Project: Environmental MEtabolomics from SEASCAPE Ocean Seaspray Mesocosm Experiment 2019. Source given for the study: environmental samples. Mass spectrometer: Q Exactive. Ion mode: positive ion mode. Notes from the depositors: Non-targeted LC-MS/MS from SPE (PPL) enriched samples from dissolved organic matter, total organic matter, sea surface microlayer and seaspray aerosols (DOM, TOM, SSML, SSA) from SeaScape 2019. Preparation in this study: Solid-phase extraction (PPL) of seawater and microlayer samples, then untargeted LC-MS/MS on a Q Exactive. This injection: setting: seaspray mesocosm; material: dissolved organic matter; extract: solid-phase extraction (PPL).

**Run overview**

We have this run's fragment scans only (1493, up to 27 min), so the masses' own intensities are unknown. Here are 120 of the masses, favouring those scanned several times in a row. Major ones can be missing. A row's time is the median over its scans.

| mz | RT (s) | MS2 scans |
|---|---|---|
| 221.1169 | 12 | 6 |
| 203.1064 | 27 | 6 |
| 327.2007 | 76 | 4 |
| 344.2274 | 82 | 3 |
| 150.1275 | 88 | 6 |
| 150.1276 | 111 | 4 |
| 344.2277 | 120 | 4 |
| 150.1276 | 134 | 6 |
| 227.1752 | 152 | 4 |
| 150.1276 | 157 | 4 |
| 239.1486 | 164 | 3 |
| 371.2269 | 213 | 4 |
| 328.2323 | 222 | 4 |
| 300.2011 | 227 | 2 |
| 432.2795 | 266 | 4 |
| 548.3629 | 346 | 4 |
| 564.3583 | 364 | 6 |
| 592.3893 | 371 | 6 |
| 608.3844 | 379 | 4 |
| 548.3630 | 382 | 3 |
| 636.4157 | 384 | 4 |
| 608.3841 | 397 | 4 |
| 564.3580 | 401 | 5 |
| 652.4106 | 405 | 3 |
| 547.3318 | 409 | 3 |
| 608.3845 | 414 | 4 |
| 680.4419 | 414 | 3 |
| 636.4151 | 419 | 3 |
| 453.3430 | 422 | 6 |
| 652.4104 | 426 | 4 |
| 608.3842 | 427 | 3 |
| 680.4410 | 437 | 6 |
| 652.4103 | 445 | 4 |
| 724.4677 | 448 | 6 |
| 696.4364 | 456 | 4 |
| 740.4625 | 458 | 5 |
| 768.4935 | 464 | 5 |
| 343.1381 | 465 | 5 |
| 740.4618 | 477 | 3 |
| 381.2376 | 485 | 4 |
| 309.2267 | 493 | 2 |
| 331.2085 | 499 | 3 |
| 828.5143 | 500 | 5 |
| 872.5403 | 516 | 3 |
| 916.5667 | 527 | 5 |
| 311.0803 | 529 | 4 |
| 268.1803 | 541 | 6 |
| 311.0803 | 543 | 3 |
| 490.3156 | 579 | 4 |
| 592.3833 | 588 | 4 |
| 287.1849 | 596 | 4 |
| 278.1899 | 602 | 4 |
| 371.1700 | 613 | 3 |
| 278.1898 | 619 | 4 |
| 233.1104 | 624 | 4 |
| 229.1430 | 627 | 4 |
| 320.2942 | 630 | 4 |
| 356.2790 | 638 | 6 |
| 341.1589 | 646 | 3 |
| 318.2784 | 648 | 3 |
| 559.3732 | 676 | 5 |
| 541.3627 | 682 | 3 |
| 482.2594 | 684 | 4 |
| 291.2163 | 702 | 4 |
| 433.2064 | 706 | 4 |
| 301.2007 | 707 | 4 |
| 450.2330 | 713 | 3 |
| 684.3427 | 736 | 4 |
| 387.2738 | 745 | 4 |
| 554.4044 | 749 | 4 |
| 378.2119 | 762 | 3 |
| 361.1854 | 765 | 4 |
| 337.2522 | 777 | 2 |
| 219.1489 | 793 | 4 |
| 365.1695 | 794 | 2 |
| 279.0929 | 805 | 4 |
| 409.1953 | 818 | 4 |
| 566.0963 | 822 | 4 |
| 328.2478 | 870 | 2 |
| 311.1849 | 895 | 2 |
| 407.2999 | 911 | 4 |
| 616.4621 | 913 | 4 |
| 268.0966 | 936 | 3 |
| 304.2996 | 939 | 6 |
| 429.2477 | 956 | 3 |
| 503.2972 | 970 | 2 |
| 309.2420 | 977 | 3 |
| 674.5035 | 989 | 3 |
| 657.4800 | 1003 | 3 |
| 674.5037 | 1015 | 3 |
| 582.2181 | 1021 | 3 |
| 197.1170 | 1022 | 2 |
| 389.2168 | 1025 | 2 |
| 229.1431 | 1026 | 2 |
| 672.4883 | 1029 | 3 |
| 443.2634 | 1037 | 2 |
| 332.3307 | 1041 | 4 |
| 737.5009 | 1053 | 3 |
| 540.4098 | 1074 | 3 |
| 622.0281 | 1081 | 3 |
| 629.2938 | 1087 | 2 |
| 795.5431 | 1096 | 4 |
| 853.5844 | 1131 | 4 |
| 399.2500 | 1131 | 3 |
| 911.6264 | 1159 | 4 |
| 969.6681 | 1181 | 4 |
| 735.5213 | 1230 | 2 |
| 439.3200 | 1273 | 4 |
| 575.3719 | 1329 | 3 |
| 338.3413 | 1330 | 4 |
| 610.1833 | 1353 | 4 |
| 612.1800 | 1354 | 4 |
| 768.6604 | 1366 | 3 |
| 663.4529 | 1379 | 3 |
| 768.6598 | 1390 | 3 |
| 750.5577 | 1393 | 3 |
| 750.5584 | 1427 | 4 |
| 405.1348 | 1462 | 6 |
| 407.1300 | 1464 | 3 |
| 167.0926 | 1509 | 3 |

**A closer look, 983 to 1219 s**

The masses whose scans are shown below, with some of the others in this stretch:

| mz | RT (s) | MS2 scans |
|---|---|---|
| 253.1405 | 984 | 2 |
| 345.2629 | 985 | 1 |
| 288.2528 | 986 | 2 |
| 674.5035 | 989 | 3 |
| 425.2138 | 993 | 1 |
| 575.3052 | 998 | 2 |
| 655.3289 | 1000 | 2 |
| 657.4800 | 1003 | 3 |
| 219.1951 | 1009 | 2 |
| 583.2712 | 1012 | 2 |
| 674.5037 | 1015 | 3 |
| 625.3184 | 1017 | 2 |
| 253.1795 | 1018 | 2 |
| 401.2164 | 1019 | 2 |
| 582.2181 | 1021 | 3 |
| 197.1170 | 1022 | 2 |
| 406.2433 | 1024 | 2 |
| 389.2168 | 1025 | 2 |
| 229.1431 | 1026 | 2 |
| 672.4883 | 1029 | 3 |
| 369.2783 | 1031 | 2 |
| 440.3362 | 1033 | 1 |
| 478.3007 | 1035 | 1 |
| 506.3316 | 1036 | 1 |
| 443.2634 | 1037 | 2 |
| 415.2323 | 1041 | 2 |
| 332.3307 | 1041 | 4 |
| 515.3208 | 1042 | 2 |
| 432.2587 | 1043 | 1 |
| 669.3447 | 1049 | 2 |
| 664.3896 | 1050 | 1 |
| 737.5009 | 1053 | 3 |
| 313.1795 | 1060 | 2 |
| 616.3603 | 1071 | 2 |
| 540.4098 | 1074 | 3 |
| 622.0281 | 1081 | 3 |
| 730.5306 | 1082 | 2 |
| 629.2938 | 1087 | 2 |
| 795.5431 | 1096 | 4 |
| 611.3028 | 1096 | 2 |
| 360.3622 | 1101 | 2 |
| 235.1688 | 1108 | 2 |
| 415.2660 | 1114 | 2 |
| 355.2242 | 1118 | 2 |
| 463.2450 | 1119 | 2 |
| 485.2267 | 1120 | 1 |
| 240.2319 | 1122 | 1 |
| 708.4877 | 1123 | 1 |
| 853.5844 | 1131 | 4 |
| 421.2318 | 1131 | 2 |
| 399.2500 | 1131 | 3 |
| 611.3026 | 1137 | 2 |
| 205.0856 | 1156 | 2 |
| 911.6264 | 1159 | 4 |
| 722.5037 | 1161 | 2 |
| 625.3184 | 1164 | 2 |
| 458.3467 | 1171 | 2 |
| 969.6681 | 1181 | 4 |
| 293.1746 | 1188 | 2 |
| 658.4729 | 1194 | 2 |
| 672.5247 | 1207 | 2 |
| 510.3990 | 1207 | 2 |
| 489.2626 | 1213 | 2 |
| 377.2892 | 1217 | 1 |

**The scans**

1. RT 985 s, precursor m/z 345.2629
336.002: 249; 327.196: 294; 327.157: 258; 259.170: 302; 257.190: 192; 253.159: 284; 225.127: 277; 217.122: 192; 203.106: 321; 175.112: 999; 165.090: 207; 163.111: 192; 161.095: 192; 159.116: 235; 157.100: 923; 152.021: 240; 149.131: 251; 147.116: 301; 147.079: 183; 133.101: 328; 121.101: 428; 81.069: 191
The ion is C19H37O5+.
Peak assignments: 81.069 = C6H9+; 121.101 = C9H13+; 133.101 = C10H13+; 147.079 = C10H11O+; 147.116 = C11H15+; 157.100 = C12H13+; 159.116 = C12H15+; 161.095 = C11H13O+; 163.111 = C11H15O+; 165.090 = C10H13O2+; 175.112 = C12H15O+; 257.190 = C18H25O+

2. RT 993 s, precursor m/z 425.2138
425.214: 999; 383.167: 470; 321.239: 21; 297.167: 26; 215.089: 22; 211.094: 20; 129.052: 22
C20H34NaO8+; most likely C20H34O8 as [M+Na]+. No structure assigned.
Peak assignments: 129.052 = C4H10NaO3+; 211.094 = C9H16NaO4+; 215.089 = C8H16NaO5+; 297.167 = C14H26NaO5+; 383.167 = C17H28NaO8+; 425.214 = C20H34NaO8+ (precursor)

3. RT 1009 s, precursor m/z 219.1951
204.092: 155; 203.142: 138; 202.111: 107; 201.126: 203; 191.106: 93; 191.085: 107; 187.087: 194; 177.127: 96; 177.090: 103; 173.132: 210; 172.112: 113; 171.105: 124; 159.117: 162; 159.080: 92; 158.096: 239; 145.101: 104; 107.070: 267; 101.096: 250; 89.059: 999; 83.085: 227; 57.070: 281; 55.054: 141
The ion is C12H27O3+.
Ranked candidates for C12H26O3 [M+H]+: 2-(2-octoxyethoxy)ethanol, CCCCCCCCOCCOCCO, p=0.15; 1-[2-(2-butoxyethoxy)ethoxy]butane, CCCCOCCOCCOCCCC, p=0.13; something else, p=0.72
Peak assignments: 55.054 = C4H7+; 57.070 = C4H9+; 83.085 = C6H11+; 101.096 = C6H13O+; 107.070 = C4H11O3+

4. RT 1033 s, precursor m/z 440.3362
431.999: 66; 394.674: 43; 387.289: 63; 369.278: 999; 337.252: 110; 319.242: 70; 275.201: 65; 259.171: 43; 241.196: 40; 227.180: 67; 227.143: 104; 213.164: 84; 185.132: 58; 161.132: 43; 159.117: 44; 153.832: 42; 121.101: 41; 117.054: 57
C25H46NO5+; most likely C25H42O5 as [M+NH4]+. No structure assigned. Likely class: Steroids and steroid derivatives.
Ranked candidates for C25H42O5 [M+NH4]+: Cholic Acid, Methyl Ester, COC(=O)CCC(C)C1CCC2C3C(O)CC4CC(O)CCC4(C)C3CC(O)C12C, p=0.18; CC(CC(C)C1CCC2C3C(O)CC4CC(O)CCC4(C)C3CC(O)C12C)C(=O)O, p=0.05; something else, p=0.77
Peak assignments: 117.054 = C5H9O3+; 121.101 = C9H13+; 159.117 = C12H15+; 161.132 = C12H17+; 185.132 = C14H17+; 213.164 = C16H21+; 227.143 = C16H19O+; 227.180 = C17H23+; 337.252 = C24H33O+; 369.278 = C25H37O2+; 387.289 = C25H39O3+

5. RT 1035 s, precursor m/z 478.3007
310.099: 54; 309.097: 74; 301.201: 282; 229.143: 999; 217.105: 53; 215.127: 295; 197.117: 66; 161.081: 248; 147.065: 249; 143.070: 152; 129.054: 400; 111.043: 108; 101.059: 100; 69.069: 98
C23H44NO9+; most likely C23H40O9 as [M+NH4]+. No structure assigned.
Peak assignments: 69.069 = C5H9+; 101.059 = C5H9O2+; 111.043 = C6H7O2+; 129.054 = C6H9O3+; 143.070 = C7H11O3+; 147.065 = C6H11O4+; 161.081 = C7H13O4+; 197.117 = C11H17O3+; 215.127 = C11H19O4+; 229.143 = C12H21O4+; 301.201 = C16H29O5+

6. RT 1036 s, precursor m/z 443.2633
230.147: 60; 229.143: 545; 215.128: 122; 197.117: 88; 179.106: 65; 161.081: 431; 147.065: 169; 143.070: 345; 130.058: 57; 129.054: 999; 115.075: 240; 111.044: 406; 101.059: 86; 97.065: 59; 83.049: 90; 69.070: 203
Appears at about the same time as scan 5, and the two masses fit one molecule, C23H40O9, as [M+NH4]+ there and [M+H-H2O]+ here. That would make the ion C23H39O8+.
Peak assignments: 69.070 = C5H9+; 83.049 = C5H7O+; 97.065 = C6H9O+; 101.059 = C5H9O2+; 111.044 = C6H7O2+; 115.075 = C6H11O2+; 129.054 = C6H9O3+; 143.070 = C7H11O3+; 147.065 = C6H11O4+; 161.081 = C7H13O4+; 179.106 = C11H15O2+; 197.117 = C11H17O3+; 215.128 = C11H19O4+; 229.143 = C12H21O4+

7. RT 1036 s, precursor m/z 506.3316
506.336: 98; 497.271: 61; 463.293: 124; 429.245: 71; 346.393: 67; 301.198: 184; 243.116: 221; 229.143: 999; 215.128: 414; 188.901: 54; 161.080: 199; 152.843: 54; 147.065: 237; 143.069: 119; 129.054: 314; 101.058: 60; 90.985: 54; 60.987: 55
C25H48NO9+; most likely C25H44O9 as [M+NH4]+. No structure assigned.
Peak assignments: 129.054 = C6H9O3+; 143.069 = C7H11O3+; 147.065 = C6H11O4+; 161.080 = C7H13O4+; 215.128 = C11H19O4+; 229.143 = C12H21O4+; 243.116 = C19H15+; 506.336 = C25H48NO9+ (precursor)

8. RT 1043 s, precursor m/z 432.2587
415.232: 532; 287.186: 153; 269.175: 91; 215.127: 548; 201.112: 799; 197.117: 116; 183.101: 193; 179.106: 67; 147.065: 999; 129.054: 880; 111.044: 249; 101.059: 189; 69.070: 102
C21H38NO8+; most likely C21H34O8 as [M+NH4]+. No structure assigned.
Peak assignments: 69.070 = C5H9+; 101.059 = C5H9O2+; 111.044 = C6H7O2+; 129.054 = C6H9O3+; 147.065 = C6H11O4+; 179.106 = C11H15O2+; 183.101 = C10H15O3+; 197.117 = C11H17O3+; 201.112 = C10H17O4+; 215.127 = C11H19O4+; 269.175 = C15H25O4+; 287.186 = C15H27O5+; 415.232 = C21H35O8+

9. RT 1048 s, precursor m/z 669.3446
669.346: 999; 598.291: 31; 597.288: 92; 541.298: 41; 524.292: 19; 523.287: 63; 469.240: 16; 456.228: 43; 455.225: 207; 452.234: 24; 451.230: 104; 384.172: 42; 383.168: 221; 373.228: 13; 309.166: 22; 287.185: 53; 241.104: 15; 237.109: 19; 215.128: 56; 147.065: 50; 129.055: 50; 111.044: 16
C32H54NaO13+; most likely C32H54O13 as [M+Na]+. No structure assigned.
Peak assignments: 111.044 = C6H7O2+; 129.055 = C6H9O3+; 147.065 = C6H11O4+; 215.128 = C11H19O4+; 237.109 = C11H18NaO4+; 241.104 = C10H18NaO5+; 287.185 = C15H27O5+; 309.166 = C15H26NaO5+; 383.168 = C17H28NaO8+; 451.230 = C22H36NaO8+; 455.225 = C21H36NaO9+; 469.240 = C22H38NaO9+; 523.287 = C26H44NaO9+; 669.346 = C32H54NaO13+ (precursor)

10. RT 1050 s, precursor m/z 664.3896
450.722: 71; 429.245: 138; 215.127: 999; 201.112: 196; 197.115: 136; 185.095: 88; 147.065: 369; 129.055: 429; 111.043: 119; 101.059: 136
Appears at about the same time as scan 9, and the two masses fit one molecule, C32H54O13, as [M+Na]+ there and [M+NH4]+ here. The ion is then C32H58NO13+.
Peak assignments: 101.059 = C5H9O2+; 111.043 = C6H7O2+; 129.055 = C6H9O3+; 147.065 = C6H11O4+; 201.112 = C10H17O4+; 215.127 = C11H19O4+

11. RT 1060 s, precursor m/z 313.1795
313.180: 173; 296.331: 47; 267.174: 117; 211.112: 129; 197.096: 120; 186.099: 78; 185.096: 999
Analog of 1,4a-dimethyl-9-oxo-7-propan-2-yl-3,4,10,10a-tetrahydro-2H-phenanthrene-1-carboxylic acid (CC(C)c1ccc2c(c1)C(=O)CC1C(C)(C(=O)O)CCCC21C); mass difference -2.0157, -H2. So [M+H]+ of C20H24O3. Most simply two fewer hydrogens (one more ring or double bond), position undetermined. The scaffold is a hypothesis.
Peak assignments: 185.096 = C13H13O+; 197.096 = C14H13O+; 211.112 = C15H15O+; 267.174 = C19H23O+; 313.180 = C20H25O3+ (precursor)

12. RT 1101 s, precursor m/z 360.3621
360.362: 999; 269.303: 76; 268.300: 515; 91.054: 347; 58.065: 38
The ion is C25H46N+. Likely class: Benzene and substituted derivatives.
Peak assignments: 58.065 = C3H8N+; 91.054 = C7H7+; 268.300 = C18H38N+; 360.362 = C25H46N+ (precursor)

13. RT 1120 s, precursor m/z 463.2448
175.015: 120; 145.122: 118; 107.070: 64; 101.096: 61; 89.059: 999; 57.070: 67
The ion is C22H40O8P+.
Peak assignments: 57.070 = C4H9+; 89.059 = C4H9O2+; 101.096 = C6H13O+; 107.070 = C4H11O3+; 145.122 = C8H17O2+; 175.015 = C6H8O4P+

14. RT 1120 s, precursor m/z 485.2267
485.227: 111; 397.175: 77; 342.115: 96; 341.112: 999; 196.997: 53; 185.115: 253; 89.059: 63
C22H39NaO8P+; most likely C22H39O8P as [M+Na]+. No structure assigned. Likely class: Organic phosphoric acids and derivatives.
Ranked candidates for C22H39O8P [M+Na]+: CCCCOCCOCCOP(=O)(OCCOCCOCCCC)Oc1ccccc1 (in silico), p=0.21; something else, p=0.79
Peak assignments: 89.059 = C4H9O2+; 185.115 = C8H18NaO3+; 196.997 = C6H7NaO4P+; 341.112 = C14H23NaO6P+; 397.175 = C18H31NaO6P+; 485.227 = C22H39NaO8P+ (precursor)

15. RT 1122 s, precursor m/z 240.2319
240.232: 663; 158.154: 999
C15H30NO+; most likely C15H29NO as [M+H]+. No structure assigned.
Ranked candidates for C15H29NO [M+H]+: N-cyclohexylnonanamide, CCCCCCCCC(=O)NC1CCCCC1 (in silico), p=0.15; something else, p=0.85
Peak assignments: 158.154 = C9H20NO+; 240.232 = C15H30NO+ (precursor)

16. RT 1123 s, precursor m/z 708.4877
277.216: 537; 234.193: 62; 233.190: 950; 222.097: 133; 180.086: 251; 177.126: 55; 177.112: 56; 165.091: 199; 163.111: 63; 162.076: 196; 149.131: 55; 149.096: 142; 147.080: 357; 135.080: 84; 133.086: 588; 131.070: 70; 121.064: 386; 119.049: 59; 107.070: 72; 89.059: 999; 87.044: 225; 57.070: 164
The ion is C36H70NO12+. Likely class: Benzene and substituted derivatives.
Peak assignments: 57.070 = C4H9+; 87.044 = C4H7O2+; 89.059 = C4H9O2+; 107.070 = C4H11O3+; 119.049 = C8H7O+; 121.064 = C8H9O+; 131.070 = C6H11O3+; 133.086 = C6H13O3+; 135.080 = C9H11O+; 147.080 = C10H11O+; 149.096 = C10H13O+; 149.131 = C11H17+; 162.076 = C6H12NO4+; 163.111 = C11H15O+; 165.091 = C10H13O2+; 177.112 = C8H17O4+; 180.086 = C6H14NO5+; 222.097 = C8H16NO6+; 233.190 = C16H25O+; 277.216 = C18H29O2+

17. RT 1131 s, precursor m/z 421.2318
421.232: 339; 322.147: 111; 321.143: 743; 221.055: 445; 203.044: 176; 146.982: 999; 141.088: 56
C18H39NaO7P+; most likely C18H39O7P as [M+Na]+. No structure assigned. Likely class: Organic phosphoric acids and derivatives.
Ranked candidates for C18H39O7P [M+Na]+: Tri(butoxyethyl)phosphate, CCCCOCCOP(=O)(OCCOCCCC)OCCOCCCC, p=0.17; something else, p=0.83
Peak assignments: 141.088 = C6H14NaO2+; 146.982 = C2H5NaO4P+; 203.044 = C6H13NaO4P+; 221.055 = C6H15NaO5P+; 321.143 = C12H27NaO6P+; 421.232 = C18H39NaO7P+ (precursor)

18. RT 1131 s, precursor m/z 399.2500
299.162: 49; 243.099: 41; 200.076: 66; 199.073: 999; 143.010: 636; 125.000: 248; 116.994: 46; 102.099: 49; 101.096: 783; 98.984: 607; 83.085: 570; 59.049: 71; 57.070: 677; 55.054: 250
Elutes with scan 17, and the two masses fit one molecule, C18H39O7P, as [M+Na]+ there and [M+H]+ here. Level 2: Tri(butoxyethyl)phosphate | C18H39O7P | [M+H]+ | CCCCOCCOP(=O)(OCCOCCCC)OCCOCCCC A positional isomer or stereoisomer could give the same spectrum. (Organic acids and derivatives > Organic phosphoric acids and derivatives).
Peak assignments: 55.054 = C4H7+; 57.070 = C4H9+; 59.049 = C3H7O+; 83.085 = C6H11+; 98.984 = H4O4P+; 101.096 = C6H13O+; 125.000 = C2H6O4P+; 143.010 = C2H8O5P+; 199.073 = C6H16O5P+; 243.099 = C8H20O6P+; 299.162 = C12H28O6P+

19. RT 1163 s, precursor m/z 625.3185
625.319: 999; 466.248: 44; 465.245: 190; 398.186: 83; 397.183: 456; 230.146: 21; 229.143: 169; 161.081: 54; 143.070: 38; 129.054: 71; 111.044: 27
C30H50NaO12+; most likely C30H50O12 as [M+Na]+. No structure assigned.
Peak assignments: 111.044 = C6H7O2+; 129.054 = C6H9O3+; 143.070 = C7H11O3+; 161.081 = C7H13O4+; 229.143 = C12H21O4+; 397.183 = C18H30NaO8+; 465.245 = C23H38NaO8+; 625.319 = C30H50NaO12+ (precursor)

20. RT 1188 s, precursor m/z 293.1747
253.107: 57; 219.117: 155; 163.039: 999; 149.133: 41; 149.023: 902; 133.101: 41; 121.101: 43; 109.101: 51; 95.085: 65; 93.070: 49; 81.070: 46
C17H25O4+; most likely C17H24O4 as [M+H]+. No structure assigned. Likely class: Benzene and substituted derivatives.
Peak assignments: 81.070 = C6H9+; 93.070 = C7H9+; 95.085 = C7H11+; 109.101 = C8H13+; 121.101 = C9H13+; 133.101 = C10H13+; 149.023 = C8H5O3+; 149.133 = C11H17+; 163.039 = C9H7O3+

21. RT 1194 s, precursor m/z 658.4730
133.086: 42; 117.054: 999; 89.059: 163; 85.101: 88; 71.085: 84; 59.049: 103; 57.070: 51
C32H68NO12+; most likely C32H64O12 as [M+NH4]+. No structure assigned. Likely class: Carboxylic acids and derivatives.
Ranked candidates for C32H64O12 [M+NH4]+: CCCCCCCCCCCOCCOCCOCCOCCOCCOCCOCCOCCOCCOCC(=O)OC (in silico), p=0.21; something else, p=0.79
Peak assignments: 57.070 = C4H9+; 59.049 = C3H7O+; 71.085 = C5H11+; 85.101 = C6H13+; 89.059 = C4H9O2+; 117.054 = C5H9O3+; 133.086 = C6H13O3+

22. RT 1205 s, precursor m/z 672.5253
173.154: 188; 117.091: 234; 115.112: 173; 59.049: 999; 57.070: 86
C34H74NO11+; most likely C34H70O11 as [M+NH4]+. No structure assigned. Likely class: Organooxygen compounds.
Ranked candidates for C34H70O11 [M+NH4]+: CCCCOC(C)COC(C)COC(C)COC(C)COC(C)COC(C)COC(C)COC(C)COC(C)COC(C)CO, p=0.20; CCCCOCC(C)OCC(C)OCC(C)OCC(C)OCC(C)OCC(C)OCC(C)OCC(C)OCC(C)OCC(C)O (in silico), p=0.18; something else, p=0.62
Peak assignments: 57.070 = C4H9+; 59.049 = C3H7O+; 115.112 = C7H15O+; 117.091 = C6H13O2+; 173.154 = C10H21O2+

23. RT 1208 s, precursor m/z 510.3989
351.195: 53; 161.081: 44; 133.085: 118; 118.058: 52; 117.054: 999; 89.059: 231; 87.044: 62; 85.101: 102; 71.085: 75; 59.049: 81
C26H56NO8+; most likely C26H52O8 as [M+NH4]+. No structure assigned. Likely class: Carboxylic acids and derivatives.
Ranked candidates for C26H52O8 [M+NH4]+: CCCCCCCCCCCCCOCCOCCOCCOCCOCCOCC(=O)OC, p=0.49; CCCCCCCCCCCCOCCOCCOCCOCCOCCOCCC(=O)OC, p=0.13; CCCCCCCCCCCCCOCCOCCOCCOCCOCCOCCC(=O)O, p=0.05; something else, p=0.33
Peak assignments: 59.049 = C3H7O+; 71.085 = C5H11+; 85.101 = C6H13+; 87.044 = C4H7O2+; 89.059 = C4H9O2+; 117.054 = C5H9O3+; 133.085 = C6H13O3+; 161.081 = C7H13O4+

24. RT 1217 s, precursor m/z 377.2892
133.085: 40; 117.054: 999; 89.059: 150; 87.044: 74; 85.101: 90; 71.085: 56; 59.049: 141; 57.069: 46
C20H41O6+; most likely C20H40O6 as [M+H]+. No structure assigned. Likely class: Carboxylic acids and derivatives.
Ranked candidates for C20H40O6 [M+H]+: CCCCCCCCCCCOCCOCCOCCOCC(=O)OC (in silico), p=0.15; something else, p=0.85
Peak assignments: 57.069 = C4H9+; 59.049 = C3H7O+; 71.085 = C5H11+; 85.101 = C6H13+; 87.044 = C4H7O2+; 89.059 = C4H9O2+; 117.054 = C5H9O3+

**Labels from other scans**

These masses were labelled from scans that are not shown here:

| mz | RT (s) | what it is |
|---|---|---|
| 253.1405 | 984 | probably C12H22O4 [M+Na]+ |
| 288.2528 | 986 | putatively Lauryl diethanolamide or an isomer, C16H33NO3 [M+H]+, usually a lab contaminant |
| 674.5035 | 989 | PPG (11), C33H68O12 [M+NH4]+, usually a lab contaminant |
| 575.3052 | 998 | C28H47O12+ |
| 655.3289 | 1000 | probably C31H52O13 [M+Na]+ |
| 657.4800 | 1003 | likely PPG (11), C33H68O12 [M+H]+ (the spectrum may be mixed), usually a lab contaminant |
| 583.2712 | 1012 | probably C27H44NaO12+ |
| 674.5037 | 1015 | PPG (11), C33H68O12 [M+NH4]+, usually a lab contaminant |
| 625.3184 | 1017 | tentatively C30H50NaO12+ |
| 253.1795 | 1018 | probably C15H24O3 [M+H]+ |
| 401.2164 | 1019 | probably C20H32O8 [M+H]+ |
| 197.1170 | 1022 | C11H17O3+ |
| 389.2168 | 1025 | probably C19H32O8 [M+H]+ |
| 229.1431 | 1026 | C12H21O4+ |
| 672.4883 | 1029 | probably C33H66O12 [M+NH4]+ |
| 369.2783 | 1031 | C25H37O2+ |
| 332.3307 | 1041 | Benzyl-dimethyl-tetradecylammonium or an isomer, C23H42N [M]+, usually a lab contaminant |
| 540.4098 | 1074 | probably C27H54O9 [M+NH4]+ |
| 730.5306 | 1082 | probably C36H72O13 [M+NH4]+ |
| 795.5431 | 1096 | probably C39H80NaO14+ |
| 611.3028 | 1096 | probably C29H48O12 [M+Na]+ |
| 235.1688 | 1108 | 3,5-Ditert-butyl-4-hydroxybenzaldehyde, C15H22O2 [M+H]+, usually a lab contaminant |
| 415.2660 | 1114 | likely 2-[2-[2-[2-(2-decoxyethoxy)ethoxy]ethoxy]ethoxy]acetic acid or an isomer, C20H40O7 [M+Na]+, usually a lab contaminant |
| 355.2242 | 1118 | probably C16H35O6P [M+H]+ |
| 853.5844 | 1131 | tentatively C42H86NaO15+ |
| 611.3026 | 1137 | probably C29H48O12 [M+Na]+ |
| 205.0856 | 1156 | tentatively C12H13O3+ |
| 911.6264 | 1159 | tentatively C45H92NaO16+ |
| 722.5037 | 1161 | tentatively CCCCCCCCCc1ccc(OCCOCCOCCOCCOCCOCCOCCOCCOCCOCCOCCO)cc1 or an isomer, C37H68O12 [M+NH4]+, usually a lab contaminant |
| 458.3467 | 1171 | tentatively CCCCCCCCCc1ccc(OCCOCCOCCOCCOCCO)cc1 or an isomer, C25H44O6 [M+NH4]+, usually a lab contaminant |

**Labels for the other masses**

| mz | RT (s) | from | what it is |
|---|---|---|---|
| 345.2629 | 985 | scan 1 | C19H37O5+ |
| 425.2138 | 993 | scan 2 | probably C20H34O8 [M+Na]+ |
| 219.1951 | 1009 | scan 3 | C12H27O3+ |
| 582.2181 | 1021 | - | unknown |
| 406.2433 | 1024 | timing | probably [M+NH4]+ of the molecule that gives 389.2168 (C19H32O8) |
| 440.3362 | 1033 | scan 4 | probably C25H42O5 [M+NH4]+ |
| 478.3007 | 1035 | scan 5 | probably C23H40O9 [M+NH4]+ |
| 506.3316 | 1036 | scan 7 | probably C25H44O9 [M+NH4]+ |
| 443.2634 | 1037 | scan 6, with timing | probably [M+H-H2O]+ of the molecule that gives 478.3007 (C23H40O9) |
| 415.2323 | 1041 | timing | probably [M+H]+ of the molecule that gives 432.2587 (C21H34O8) |
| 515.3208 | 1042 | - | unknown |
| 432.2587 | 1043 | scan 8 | probably C21H34O8 [M+NH4]+ |
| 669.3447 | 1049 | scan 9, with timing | probably [M+Na]+ of the molecule that gives 664.3896 (C32H54O13) |
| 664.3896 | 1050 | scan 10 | probably C32H54O13 [M+NH4]+ |
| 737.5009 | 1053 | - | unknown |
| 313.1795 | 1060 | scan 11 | probably C20H24O3 [M+H]+ |
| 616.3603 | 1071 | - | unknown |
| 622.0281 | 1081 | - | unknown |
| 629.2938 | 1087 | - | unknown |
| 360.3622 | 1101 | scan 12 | C25H46N+ |
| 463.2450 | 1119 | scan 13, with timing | probably [M+H]+ of the molecule that gives 485.2267 (C22H39O8P) |
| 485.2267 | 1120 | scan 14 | probably C22H39O8P [M+Na]+ |
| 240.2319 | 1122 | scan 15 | probably C15H29NO [M+H]+ |
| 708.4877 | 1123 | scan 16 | C36H70NO12+ |
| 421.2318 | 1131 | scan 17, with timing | probably [M+Na]+ of the molecule that gives 399.2500 (putatively Tri(butoxyethyl)phosphate), usually a lab contaminant |
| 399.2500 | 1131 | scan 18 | putatively Tri(butoxyethyl)phosphate, C18H39O7P [M+H]+, usually a lab contaminant |
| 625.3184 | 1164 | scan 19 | probably C30H50O12 [M+Na]+ |
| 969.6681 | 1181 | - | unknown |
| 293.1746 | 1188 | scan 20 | probably C17H24O4 [M+H]+ |
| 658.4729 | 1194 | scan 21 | probably C32H64O12 [M+NH4]+ |
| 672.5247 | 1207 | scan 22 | probably C34H70O11 [M+NH4]+ |
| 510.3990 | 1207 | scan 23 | probably C26H52O8 [M+NH4]+ |
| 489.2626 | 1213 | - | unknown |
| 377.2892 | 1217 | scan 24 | probably C20H40O6 [M+H]+ |

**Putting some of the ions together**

- At 1025 s, 2 masses probably come from one molecule, C19H32O8: 389.2168 [M+H]+ and 406.2433 [M+NH4]+.
- At 1035 s, 2 masses probably come from one molecule, C23H40O9: 478.3007 [M+NH4]+ and 443.2634 [M+H-H2O]+.
- At 1043 s, 2 masses probably come from one molecule, C21H34O8: 432.2587 [M+NH4]+ and 415.2323 [M+H]+.
- At 1050 s, 2 masses probably come from one molecule, C32H54O13: 664.3896 [M+NH4]+ and 669.3447 [M+Na]+.
- At 1120 s, 2 masses probably come from one molecule, C22H39O8P: 485.2267 [M+Na]+ and 463.2450 [M+H]+.
- At 1131 s, 2 masses probably come from one molecule, putatively Tri(butoxyethyl)phosphate (C18H39O7P), usually a lab contaminant: 399.2500 [M+H]+ and 421.2318 [M+Na]+.